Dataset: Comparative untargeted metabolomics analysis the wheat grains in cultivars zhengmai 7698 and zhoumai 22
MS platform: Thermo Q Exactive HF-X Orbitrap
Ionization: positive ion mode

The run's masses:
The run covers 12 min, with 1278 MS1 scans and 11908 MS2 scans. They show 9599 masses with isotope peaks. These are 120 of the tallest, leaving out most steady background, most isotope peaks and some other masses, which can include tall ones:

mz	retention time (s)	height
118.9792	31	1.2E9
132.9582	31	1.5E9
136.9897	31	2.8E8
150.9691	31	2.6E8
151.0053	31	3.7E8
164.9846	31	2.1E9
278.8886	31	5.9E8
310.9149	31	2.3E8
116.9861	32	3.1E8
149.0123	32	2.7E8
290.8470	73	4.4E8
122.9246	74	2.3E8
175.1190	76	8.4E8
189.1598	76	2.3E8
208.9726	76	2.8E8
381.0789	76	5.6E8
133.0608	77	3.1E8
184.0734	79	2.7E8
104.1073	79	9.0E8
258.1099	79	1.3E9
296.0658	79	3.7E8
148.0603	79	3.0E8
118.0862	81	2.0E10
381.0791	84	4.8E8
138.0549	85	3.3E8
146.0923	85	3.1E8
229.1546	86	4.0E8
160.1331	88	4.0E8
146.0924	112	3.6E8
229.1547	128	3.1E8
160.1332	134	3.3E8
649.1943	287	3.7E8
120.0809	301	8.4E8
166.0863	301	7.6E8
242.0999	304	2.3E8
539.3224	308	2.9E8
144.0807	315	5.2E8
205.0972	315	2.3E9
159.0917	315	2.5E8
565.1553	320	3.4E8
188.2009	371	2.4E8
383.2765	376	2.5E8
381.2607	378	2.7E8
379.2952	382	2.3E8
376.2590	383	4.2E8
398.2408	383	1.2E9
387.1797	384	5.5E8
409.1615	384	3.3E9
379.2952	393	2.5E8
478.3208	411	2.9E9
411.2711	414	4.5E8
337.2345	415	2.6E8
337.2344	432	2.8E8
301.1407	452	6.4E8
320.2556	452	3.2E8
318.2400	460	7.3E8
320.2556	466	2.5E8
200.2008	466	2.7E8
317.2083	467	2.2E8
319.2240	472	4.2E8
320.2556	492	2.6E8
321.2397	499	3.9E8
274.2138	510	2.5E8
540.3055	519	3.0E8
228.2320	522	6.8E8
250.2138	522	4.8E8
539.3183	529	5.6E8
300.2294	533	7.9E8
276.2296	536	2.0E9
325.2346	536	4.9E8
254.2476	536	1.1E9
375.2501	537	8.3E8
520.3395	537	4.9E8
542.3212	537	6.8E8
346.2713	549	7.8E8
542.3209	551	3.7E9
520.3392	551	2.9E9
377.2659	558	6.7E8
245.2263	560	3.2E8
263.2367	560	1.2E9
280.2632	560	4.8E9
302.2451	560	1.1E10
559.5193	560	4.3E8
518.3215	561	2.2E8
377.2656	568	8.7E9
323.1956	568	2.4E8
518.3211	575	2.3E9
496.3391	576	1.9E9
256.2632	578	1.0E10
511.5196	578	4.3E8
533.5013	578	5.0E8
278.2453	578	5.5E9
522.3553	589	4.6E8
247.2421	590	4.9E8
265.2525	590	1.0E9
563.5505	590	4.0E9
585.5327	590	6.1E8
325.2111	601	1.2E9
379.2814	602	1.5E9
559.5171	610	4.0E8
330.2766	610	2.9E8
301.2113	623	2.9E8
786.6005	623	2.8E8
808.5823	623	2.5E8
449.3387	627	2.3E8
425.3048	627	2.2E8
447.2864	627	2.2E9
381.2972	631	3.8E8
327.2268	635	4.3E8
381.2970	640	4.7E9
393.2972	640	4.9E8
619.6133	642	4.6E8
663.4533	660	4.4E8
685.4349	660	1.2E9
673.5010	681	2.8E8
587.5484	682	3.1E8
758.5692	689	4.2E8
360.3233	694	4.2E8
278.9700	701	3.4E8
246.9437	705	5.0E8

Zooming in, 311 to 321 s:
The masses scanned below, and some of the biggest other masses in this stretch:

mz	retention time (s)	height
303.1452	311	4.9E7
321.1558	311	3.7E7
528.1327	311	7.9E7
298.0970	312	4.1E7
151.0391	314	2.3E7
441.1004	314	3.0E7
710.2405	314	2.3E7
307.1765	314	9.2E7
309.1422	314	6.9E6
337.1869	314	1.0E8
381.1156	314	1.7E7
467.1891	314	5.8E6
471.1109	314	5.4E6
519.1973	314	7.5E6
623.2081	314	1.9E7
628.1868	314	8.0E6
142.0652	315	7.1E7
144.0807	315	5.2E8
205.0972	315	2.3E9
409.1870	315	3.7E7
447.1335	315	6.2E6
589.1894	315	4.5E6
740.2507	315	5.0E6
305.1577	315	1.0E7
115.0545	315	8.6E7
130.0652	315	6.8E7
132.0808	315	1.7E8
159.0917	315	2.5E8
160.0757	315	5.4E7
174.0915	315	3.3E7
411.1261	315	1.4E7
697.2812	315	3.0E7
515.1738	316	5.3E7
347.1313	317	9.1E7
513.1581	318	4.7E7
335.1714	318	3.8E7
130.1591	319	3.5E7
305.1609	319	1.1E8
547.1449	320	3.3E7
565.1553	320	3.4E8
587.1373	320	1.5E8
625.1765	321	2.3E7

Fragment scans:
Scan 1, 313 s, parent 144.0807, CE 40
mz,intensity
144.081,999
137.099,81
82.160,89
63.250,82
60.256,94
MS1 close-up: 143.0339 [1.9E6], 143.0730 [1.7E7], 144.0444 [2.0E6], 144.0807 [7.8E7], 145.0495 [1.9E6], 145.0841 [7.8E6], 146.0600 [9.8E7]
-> Ion formula C10H10N+; adduct and structure open. May be an in-source fragment.

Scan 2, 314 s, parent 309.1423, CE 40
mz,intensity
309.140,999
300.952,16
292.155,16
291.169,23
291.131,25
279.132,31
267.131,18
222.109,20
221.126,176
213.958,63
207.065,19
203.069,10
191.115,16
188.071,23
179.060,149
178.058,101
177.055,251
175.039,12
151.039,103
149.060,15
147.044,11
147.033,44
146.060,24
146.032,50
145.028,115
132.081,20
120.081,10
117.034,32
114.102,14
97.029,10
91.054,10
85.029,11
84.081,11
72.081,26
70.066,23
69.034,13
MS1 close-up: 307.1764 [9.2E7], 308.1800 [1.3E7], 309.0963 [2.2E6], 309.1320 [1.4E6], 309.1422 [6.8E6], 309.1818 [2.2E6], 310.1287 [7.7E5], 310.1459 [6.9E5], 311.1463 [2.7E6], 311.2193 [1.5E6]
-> Precursor loses CH2O to 279.132. Fragments with one fitting formula: 132.081 C9H10N+, 114.102 C5H12N3+, 72.081 C4H10N+, 70.066 C4H8N+, 69.034 C4H5O+.

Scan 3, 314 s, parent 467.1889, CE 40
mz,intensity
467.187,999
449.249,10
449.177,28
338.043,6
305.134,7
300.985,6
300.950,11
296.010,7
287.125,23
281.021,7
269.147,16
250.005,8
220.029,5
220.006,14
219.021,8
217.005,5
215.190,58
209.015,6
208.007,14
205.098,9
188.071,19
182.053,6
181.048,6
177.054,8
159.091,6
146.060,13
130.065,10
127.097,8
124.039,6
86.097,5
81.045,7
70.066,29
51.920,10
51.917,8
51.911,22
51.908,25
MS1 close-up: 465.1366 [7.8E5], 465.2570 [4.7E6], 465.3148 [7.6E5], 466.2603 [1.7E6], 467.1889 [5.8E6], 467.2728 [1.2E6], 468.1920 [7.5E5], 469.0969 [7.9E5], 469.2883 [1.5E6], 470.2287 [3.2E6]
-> Precursor loses C6H12O6 to 287.125. Fragments with one fitting formula: 130.065 C9H8N+, 86.097 C5H12N+, 81.045 C4H5N2+, 70.066 C4H8N+. Often a marker: 130.065 (indole methylene), 70.066 (proline immonium); isomers are possible.

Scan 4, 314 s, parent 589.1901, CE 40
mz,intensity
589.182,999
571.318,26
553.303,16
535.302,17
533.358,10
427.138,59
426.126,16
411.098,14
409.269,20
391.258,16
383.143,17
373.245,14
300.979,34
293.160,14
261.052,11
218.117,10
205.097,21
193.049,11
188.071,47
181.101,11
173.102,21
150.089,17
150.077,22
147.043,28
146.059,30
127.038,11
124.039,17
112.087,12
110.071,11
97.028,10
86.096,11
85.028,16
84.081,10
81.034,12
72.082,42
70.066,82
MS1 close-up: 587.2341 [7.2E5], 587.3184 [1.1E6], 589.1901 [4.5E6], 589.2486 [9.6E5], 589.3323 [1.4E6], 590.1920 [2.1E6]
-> Precursor loses C6H10O5 to 427.138. Fragments with one fitting formula: 110.071 C5H8N3+, 97.028 C5H5O2+, 86.096 C5H12N+, 85.028 C4H5O2+, 84.081 C5H10N+, 81.034 C5H5O+, 72.082 C4H10N+, 70.066 C4H8N+. Often a marker: 70.066 (proline immonium); isomers are possible.

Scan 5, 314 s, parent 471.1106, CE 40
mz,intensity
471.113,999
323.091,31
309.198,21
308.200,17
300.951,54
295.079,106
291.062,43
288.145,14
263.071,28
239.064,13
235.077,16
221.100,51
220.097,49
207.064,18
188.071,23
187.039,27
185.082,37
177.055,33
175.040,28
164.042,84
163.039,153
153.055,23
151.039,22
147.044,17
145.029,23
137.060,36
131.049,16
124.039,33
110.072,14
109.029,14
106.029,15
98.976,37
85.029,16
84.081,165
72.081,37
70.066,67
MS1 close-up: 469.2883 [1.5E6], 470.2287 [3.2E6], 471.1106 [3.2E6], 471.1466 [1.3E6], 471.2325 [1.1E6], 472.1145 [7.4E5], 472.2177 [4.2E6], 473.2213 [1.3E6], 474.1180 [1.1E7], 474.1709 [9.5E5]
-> Formula candidates: C23H18F3N4O2S+, score 0.27. Precursor loses C6H8O6 to 295.079. Fragments with one fitting formula: 153.055 C8H9O3+, 110.072 C5H8N3+, 109.029 C6H5O2+, 85.029 C4H5O2+, 84.081 C5H10N+, 72.081 C4H10N+, 70.066 C4H8N+. Often a marker: 84.081 (lysine or pipecolate immonium), 70.066 (proline immonium); isomers are possible.

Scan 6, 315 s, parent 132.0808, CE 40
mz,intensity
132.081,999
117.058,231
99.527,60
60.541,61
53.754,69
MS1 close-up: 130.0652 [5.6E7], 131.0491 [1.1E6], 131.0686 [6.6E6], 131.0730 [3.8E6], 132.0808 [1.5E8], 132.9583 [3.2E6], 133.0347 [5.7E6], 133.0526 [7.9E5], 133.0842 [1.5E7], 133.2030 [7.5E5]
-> Ion formula C9H10N+; adduct and structure open. This scan alone may not settle the call.
Assigned peaks:
  117.058: C8H7N+•
  132.081: C9H10N+ precursor

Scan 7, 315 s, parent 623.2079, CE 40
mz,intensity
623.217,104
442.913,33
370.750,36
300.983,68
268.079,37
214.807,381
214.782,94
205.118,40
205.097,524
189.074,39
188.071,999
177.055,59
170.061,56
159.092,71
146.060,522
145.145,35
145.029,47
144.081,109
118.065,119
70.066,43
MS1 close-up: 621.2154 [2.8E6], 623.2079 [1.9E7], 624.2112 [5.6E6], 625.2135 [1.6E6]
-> Fragments with one fitting formula: 159.092 C10H11N2+, 144.081 C10H10N+.

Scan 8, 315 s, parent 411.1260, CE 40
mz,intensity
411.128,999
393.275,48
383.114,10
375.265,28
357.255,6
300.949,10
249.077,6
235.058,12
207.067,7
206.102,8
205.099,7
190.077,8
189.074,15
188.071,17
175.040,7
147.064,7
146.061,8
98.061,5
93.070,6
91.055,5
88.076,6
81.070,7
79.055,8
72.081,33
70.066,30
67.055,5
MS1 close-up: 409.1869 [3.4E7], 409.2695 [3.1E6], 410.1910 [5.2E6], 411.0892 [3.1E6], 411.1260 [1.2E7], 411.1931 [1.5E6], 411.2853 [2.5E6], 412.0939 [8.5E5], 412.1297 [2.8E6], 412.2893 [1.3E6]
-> Fragments with one fitting formula: 98.061 C5H8NO+, 93.070 C7H9+, 91.055 C7H7+, 88.076 C4H10NO+, 81.070 C6H9+, 79.055 C6H7+, 72.081 C4H10N+, 70.066 C4H8N+, 67.055 C5H7+. Often a marker: 70.066 (proline immonium); isomers are possible.

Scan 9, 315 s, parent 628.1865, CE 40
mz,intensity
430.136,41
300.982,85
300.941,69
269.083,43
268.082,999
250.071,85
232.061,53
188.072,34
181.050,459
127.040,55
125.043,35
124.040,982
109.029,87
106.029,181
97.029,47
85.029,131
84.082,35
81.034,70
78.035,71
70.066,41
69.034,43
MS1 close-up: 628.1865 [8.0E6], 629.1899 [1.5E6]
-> C27H34NO16+; most likely C27H33NO16 as [M+H]+. No structure assigned.
Assigned peaks:
  69.034: C4H5O+
  70.066: C4H8N+
  78.035: C5H4N+
  81.034: C5H5O+
  85.029: C4H5O2+
  97.029: C5H5O2+
  106.029: C6H4NO+
  109.029: C6H5O2+
  124.040: C6H6NO2+
  127.040: C6H7O3+
  181.050: C9H9O4+
  232.061: C12H10NO4+
  250.071: C12H12NO5+
  268.082: C12H14NO6+
  430.136: C18H24NO11+

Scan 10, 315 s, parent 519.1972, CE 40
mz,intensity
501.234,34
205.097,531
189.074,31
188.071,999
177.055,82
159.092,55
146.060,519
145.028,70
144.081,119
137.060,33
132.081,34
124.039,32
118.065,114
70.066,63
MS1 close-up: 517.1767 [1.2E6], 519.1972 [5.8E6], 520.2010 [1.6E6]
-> Fragments with one fitting formula: 159.092 C10H11N2+, 144.081 C10H10N+, 118.065 C8H8N+, 70.066 C4H8N+.

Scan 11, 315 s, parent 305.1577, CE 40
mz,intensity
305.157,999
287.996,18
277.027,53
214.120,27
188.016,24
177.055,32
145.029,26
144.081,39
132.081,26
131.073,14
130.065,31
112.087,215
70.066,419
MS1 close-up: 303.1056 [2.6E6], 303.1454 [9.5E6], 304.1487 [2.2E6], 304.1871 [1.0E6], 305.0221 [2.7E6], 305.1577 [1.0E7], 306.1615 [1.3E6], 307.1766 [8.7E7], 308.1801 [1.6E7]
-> Fragments with one fitting formula: 132.081 C9H10N+, 112.087 C5H10N3+, 70.066 C4H8N+. Often a marker: 70.066 (proline immonium); isomers are possible.

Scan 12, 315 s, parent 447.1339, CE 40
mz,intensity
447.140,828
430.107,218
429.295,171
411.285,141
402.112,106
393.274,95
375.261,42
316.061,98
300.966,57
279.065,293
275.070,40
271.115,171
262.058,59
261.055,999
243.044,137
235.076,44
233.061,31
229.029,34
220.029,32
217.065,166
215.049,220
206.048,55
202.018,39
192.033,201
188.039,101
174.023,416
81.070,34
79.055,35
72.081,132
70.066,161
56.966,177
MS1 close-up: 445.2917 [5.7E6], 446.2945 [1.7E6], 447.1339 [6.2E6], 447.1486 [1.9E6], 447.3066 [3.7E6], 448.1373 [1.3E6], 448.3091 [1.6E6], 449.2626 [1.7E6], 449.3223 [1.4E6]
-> Formula candidates: C20H23N4O6S+, score 0.40. Fragments with one fitting formula: 72.081 C4H10N+, 70.066 C4H8N+. Often a marker: 70.066 (proline immonium); isomers are possible.

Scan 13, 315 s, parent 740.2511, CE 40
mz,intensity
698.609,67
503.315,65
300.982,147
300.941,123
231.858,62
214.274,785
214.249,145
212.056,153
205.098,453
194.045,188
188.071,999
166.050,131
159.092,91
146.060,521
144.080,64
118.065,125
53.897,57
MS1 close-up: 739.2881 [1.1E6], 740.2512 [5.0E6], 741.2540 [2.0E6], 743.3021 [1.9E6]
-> Fragments with one fitting formula: 159.092 C10H11N2+, 118.065 C8H8N+.

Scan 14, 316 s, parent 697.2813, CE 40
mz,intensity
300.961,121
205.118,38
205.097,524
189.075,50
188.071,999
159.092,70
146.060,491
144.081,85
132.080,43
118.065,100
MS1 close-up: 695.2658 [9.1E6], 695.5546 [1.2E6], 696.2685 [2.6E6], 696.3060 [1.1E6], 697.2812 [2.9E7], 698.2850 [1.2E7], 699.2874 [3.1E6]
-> Fragments with one fitting formula: 159.092 C10H11N2+, 144.081 C10H10N+, 118.065 C8H8N+.

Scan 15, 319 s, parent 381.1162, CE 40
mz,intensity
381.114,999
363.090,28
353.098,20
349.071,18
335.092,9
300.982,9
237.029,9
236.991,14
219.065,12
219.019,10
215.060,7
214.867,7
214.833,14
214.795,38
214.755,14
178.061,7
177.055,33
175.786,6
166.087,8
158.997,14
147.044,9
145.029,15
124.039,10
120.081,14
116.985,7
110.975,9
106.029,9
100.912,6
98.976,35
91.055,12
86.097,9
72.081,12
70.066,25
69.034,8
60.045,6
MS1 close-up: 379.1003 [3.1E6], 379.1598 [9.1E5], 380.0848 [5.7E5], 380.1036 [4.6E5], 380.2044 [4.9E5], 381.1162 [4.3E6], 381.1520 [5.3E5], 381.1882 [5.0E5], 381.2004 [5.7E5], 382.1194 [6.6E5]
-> Fragments with one fitting formula: 166.087 C9H12NO2+, 124.039 C6H6NO2+, 120.081 C8H10N+, 91.055 C7H7+, 86.097 C5H12N+, 72.081 C4H10N+, 70.066 C4H8N+, 69.034 C4H5O+, 60.045 C2H6NO+. Often a marker: 120.081 (phenylalanine immonium), 91.055 (benzyl or tropylium), 86.097 (leucine or isoleucine immonium); isomers are possible.

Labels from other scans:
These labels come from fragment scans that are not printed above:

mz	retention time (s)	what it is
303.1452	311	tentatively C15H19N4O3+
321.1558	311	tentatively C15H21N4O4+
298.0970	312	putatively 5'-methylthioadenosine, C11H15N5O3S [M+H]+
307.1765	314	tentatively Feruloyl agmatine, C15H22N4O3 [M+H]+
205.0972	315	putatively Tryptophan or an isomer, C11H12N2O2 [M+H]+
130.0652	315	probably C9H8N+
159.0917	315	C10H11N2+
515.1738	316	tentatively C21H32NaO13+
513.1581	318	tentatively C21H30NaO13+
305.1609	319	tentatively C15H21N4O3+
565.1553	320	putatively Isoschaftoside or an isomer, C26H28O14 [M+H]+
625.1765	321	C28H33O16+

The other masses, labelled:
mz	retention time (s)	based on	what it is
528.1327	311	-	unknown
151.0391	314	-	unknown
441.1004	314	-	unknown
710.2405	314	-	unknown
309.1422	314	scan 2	unknown
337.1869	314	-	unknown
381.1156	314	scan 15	unknown
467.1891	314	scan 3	unknown
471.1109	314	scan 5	unknown
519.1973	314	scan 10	unknown
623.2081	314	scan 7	unknown
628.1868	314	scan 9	probably C27H33NO16 [M+H]+
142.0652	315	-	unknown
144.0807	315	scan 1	probably C10H10N+
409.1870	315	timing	probably [2M+H]+ of the molecule that gives 205.0972 (putatively Tryptophan or an isomer)
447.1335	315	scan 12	unknown
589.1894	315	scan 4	unknown
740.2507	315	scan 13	unknown
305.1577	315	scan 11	unknown
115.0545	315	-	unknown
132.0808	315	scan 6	probably C9H10N+
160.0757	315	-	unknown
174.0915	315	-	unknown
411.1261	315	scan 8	unknown
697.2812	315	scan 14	unknown
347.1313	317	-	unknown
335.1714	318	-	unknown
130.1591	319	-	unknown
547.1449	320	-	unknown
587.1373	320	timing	probably [M+Na]+ of the molecule that gives 565.1553 (putatively Isoschaftoside or an isomer)

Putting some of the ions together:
- At 315 s, 2 masses probably come from one molecule, putatively Tryptophan or an isomer (C11H12N2O2): 205.0972 [M+H]+ and 409.1870 [2M+H]+.
- At 320 s, 2 masses probably come from one molecule, putatively Isoschaftoside or an isomer (C26H28O14): 565.1553 [M+H]+ and 587.1373 [M+Na]+.